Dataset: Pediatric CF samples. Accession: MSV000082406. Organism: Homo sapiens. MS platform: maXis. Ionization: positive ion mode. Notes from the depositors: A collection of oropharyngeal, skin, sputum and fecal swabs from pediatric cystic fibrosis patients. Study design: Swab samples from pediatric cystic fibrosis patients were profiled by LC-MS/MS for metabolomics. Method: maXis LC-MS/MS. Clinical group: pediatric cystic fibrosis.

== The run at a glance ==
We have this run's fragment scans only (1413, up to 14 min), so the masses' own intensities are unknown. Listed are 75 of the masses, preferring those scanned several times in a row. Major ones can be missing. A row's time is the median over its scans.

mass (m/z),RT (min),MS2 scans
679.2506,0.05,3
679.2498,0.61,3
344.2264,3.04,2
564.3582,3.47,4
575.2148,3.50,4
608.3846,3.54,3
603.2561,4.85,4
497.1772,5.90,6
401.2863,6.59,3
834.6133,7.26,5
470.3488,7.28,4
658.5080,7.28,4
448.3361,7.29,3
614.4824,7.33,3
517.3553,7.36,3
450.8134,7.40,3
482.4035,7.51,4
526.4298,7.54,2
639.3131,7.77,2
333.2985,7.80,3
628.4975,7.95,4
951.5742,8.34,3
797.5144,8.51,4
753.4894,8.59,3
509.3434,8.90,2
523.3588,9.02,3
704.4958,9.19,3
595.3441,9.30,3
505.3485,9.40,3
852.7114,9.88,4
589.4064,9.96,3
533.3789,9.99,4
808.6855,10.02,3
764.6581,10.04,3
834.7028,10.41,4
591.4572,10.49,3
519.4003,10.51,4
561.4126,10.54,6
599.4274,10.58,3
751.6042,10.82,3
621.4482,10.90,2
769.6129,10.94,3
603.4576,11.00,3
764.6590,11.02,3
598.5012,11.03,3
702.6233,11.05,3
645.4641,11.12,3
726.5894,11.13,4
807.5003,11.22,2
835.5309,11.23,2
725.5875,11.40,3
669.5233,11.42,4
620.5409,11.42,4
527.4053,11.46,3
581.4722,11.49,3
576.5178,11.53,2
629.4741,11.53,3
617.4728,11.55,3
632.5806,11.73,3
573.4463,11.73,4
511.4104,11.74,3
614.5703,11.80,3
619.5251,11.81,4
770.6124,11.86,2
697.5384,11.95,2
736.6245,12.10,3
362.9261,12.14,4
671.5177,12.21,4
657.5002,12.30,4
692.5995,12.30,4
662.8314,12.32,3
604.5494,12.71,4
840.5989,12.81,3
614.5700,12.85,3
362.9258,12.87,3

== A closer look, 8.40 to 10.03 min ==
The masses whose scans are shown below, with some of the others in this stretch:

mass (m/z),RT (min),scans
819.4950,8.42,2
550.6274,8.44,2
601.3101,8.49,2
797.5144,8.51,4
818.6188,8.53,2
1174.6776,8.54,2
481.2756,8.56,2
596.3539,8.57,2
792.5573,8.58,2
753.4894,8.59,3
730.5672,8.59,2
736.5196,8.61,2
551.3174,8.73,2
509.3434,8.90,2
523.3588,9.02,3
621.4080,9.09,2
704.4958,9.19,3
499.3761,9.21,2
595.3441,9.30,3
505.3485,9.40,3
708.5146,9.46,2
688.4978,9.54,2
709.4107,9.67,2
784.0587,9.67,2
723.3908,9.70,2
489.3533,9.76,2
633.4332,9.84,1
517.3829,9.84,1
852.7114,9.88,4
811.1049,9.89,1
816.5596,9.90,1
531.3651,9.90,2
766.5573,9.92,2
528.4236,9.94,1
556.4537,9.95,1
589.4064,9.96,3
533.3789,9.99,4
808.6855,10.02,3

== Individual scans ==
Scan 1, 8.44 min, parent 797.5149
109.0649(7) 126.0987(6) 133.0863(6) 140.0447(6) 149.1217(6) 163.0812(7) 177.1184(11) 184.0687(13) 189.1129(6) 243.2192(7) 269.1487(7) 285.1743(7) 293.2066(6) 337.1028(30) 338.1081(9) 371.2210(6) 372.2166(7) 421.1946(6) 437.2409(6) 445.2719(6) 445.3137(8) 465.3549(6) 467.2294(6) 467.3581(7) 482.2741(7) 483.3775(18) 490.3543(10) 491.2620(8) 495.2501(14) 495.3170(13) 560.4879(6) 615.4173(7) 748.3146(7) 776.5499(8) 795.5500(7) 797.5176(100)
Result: Small ions: 140.0447 C5H6N3O2+, 133.0863 C6H13O3+, 109.0649 C7H9O+. Commonly read as 133.0863 (polyethylene glycol unit), though other structures fit.

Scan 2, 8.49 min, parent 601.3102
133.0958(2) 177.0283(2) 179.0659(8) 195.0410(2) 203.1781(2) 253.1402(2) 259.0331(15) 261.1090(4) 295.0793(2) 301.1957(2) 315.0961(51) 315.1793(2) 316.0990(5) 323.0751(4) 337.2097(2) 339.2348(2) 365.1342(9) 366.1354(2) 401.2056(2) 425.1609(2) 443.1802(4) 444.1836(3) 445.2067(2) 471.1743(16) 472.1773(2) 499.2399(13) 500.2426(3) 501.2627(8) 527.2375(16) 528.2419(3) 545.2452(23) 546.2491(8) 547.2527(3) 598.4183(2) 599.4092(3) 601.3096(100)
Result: C28H51NaO10P+; most likely C28H51O10P as [M+Na]+. No structure assigned.
Peaks: 601.3096 precursor; 545.2452 C24H43NaO10P+; 527.2375 C24H41NaO9P+; 499.2399 C23H41NaO8P+; 471.1743 C20H33NaO9P+; 443.1802 C19H33NaO8P+; 315.0961 C12H21NaO6P+; 259.0331 C8H13NaO6P+; 253.1402 C12H22NaO4+

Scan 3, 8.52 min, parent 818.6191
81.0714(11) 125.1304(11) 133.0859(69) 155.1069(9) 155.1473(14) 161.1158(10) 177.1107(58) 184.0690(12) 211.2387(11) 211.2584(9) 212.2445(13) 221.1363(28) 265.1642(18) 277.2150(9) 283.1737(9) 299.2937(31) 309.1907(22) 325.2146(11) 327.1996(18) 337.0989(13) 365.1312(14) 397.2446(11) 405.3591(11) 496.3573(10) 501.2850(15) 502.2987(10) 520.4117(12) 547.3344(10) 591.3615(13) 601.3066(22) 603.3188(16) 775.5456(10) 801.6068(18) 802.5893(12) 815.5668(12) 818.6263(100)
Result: Small ions: 155.1069 C9H15O2+, 133.0859 C6H13O3+. Commonly read as 133.0859 (polyethylene glycol unit), though other structures fit.

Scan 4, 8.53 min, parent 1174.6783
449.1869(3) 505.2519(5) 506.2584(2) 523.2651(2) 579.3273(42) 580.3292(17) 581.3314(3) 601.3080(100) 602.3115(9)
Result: Appears at about the same time as scan 2, and together they fit one molecule, C28H51O10P, as [M+Na]+ there and [2M+NH4]+ here. The ion is then C56H106NO20P2+.

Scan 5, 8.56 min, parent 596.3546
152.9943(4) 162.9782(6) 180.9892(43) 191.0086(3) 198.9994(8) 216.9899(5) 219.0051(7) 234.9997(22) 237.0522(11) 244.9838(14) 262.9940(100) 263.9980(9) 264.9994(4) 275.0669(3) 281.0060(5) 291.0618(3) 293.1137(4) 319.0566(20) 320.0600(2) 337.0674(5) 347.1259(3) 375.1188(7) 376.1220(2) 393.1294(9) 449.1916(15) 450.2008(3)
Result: Comes out with scan 2, and the two masses fit one molecule, C28H51O10P, as [M+Na]+ there and [M+NH4]+ here. The ion is then C28H55NO10P+.
Peaks: 319.0566 C12H16O8P+; 293.1137 C12H22O6P+; 262.9940 C8H8O8P+; 244.9838 C8H6O7P+; 237.0522 C8H14O6P+; 234.9997 C7H8O7P+; 219.0051 C7H8O6P+; 216.9899 C7H6O6P+; 198.9994 C4H8O7P+; 180.9892 C4H6O6P+; 162.9782 C4H4O5P+; 152.9943 C3H6O5P+

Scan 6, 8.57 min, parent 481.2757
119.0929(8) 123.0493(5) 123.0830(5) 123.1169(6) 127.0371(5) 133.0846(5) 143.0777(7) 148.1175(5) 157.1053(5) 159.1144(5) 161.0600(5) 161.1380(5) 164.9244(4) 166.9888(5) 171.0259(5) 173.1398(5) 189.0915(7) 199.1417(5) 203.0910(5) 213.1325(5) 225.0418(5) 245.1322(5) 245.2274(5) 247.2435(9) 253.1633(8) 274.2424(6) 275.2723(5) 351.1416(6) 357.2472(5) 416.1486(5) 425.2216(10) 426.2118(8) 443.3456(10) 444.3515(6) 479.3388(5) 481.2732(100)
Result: The ion is C24H42NaO8+. This ion alone may not settle the call.

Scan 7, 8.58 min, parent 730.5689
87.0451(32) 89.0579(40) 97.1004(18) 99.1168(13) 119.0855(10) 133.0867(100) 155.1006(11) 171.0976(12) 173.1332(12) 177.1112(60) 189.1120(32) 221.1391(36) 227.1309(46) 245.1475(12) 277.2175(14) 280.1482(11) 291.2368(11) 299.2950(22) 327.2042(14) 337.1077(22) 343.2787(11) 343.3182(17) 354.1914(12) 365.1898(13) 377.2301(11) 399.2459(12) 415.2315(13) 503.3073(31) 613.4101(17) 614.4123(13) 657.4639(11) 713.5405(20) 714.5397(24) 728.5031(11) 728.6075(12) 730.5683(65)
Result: Tentative composition C37H80NO12+. This scan alone may not settle the call.

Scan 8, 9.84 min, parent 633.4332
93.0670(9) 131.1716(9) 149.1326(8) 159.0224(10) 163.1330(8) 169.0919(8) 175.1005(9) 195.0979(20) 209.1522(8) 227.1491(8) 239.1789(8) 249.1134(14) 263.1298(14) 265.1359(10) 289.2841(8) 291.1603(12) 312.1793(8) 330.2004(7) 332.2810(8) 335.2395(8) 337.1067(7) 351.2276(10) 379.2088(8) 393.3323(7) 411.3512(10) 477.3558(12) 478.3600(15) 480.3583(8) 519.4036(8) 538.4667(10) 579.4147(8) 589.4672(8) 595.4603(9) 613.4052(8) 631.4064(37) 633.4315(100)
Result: Small ions: 163.1330 C8H19O3+, 149.1326 C11H17+.

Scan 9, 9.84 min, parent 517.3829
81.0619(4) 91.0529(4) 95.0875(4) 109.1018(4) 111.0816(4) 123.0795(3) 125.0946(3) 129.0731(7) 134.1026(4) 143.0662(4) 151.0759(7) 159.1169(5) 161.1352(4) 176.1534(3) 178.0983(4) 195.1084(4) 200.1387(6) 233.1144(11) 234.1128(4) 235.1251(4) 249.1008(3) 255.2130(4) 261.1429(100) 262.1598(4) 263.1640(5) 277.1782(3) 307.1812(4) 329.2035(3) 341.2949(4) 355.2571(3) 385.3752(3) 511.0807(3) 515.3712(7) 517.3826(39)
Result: The ion is C30H54NaO5+. This scan alone may not settle the call. Some main peaks are unassigned, so the spectrum may be mixed.

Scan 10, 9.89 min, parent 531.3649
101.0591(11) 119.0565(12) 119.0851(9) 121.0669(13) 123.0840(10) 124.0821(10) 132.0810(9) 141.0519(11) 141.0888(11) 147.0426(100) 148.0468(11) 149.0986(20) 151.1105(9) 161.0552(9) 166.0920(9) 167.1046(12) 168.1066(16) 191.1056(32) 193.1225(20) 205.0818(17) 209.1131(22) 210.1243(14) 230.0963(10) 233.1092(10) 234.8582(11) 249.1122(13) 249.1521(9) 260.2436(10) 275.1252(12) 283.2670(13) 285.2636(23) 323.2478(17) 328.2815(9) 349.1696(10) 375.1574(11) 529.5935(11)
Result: Tentative composition C30H52NaO6+. This scan alone may not settle the call.

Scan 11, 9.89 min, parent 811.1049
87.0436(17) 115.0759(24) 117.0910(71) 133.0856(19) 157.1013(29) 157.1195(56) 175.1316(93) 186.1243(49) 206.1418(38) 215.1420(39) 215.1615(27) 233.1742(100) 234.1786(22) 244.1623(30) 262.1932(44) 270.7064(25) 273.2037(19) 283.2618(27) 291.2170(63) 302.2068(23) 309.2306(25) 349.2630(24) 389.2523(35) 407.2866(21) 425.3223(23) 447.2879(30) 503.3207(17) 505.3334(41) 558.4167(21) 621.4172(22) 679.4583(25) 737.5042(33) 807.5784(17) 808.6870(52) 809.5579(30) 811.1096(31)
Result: Small ions: 157.1013 C12H13+, 133.0856 C6H13O3+, 117.0910 C6H13O2+, 87.0436 C4H7O2+. Commonly read as 133.0856 (polyethylene glycol unit), though other structures fit.

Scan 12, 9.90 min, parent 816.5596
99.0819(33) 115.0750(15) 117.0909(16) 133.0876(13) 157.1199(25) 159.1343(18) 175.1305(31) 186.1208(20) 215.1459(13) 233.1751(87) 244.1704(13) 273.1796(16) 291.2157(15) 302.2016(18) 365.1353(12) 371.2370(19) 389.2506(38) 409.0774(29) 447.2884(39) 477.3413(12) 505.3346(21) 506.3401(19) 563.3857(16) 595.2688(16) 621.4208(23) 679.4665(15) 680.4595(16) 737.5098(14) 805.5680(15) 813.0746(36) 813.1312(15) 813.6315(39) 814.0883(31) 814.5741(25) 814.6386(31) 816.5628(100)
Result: Small ions: 117.0909 C6H13O2+, 115.0750 C6H11O2+.

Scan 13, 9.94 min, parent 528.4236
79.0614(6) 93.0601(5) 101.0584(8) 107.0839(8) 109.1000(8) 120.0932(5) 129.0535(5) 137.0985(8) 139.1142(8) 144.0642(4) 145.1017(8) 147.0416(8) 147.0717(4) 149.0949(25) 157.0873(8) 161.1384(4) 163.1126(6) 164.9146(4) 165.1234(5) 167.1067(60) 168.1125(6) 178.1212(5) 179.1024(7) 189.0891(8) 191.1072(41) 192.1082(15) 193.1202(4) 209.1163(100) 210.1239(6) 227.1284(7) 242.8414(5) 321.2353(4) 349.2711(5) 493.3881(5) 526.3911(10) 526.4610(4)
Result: Small ions: 167.1067 C10H15O2+, 109.1000 C8H13+.

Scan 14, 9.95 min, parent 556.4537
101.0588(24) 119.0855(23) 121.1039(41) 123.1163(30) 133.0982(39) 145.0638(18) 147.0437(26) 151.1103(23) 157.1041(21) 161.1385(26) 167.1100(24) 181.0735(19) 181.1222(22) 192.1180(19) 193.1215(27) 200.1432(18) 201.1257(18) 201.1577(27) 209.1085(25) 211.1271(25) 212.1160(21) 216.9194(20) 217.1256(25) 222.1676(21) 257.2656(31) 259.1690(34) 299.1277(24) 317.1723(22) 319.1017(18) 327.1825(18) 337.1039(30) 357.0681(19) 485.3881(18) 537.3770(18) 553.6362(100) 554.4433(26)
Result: Small ions: 161.1385 C6H17N4O+, 123.1163 C9H15+, 119.0855 C9H11+.

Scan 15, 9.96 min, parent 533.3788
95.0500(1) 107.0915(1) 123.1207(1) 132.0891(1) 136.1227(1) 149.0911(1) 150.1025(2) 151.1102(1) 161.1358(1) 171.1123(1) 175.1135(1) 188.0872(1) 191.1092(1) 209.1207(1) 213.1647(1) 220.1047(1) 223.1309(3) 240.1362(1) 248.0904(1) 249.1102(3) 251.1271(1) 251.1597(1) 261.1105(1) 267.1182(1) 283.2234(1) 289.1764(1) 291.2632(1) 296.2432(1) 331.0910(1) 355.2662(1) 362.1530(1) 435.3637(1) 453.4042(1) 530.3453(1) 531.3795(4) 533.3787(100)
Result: Tentative composition C30H54NaO6+. This ion alone may not settle the call.

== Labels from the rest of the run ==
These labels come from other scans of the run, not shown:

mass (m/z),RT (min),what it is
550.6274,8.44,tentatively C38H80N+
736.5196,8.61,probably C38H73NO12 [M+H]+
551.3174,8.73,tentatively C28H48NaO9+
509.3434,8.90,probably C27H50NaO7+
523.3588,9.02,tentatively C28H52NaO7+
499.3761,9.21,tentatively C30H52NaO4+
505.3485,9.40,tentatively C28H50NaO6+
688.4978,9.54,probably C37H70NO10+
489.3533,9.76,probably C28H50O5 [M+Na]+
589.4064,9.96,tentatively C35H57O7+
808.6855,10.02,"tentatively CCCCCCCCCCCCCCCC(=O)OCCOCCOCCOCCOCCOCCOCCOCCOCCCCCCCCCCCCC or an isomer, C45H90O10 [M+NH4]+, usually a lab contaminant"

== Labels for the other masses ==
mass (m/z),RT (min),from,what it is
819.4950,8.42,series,"probably a PEG-type polymer or detergent, one of a series 44.026 Da apart in neutral mass"
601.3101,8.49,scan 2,probably C28H51O10P [M+Na]+
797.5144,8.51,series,"probably a PEG-type polymer or detergent, one of a series 44.026 Da apart in neutral mass"
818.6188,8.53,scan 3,unlabelled
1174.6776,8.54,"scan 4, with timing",probably [2M+NH4]+ of the molecule that gives 601.3101 (C28H51O10P)
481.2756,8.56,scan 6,probably C24H42NaO8+
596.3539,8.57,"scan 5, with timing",probably [M+NH4]+ of the molecule that gives 601.3101 (C28H51O10P)
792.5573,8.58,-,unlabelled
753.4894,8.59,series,"probably a PEG-type polymer or detergent, one of a series 44.026 Da apart in neutral mass"
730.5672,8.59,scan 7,tentatively C37H80NO12+
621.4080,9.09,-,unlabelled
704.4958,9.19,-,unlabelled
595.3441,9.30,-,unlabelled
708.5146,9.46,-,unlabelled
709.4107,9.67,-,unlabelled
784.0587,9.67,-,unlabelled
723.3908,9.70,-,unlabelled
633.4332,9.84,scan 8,unlabelled
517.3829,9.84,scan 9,probably C30H54NaO5+ (the spectrum may be mixed)
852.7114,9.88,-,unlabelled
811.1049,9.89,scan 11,unlabelled
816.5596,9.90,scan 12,unlabelled
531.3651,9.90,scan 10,tentatively C30H52NaO6+
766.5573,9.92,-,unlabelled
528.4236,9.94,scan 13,unlabelled
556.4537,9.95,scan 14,unlabelled
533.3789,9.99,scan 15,tentatively C30H54NaO6+

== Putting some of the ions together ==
- At 8.49 min, 3 masses probably come from one molecule, C28H51O10P: 601.3101 [M+Na]+, 596.3539 [M+NH4]+ and 1174.6776 [2M+NH4]+.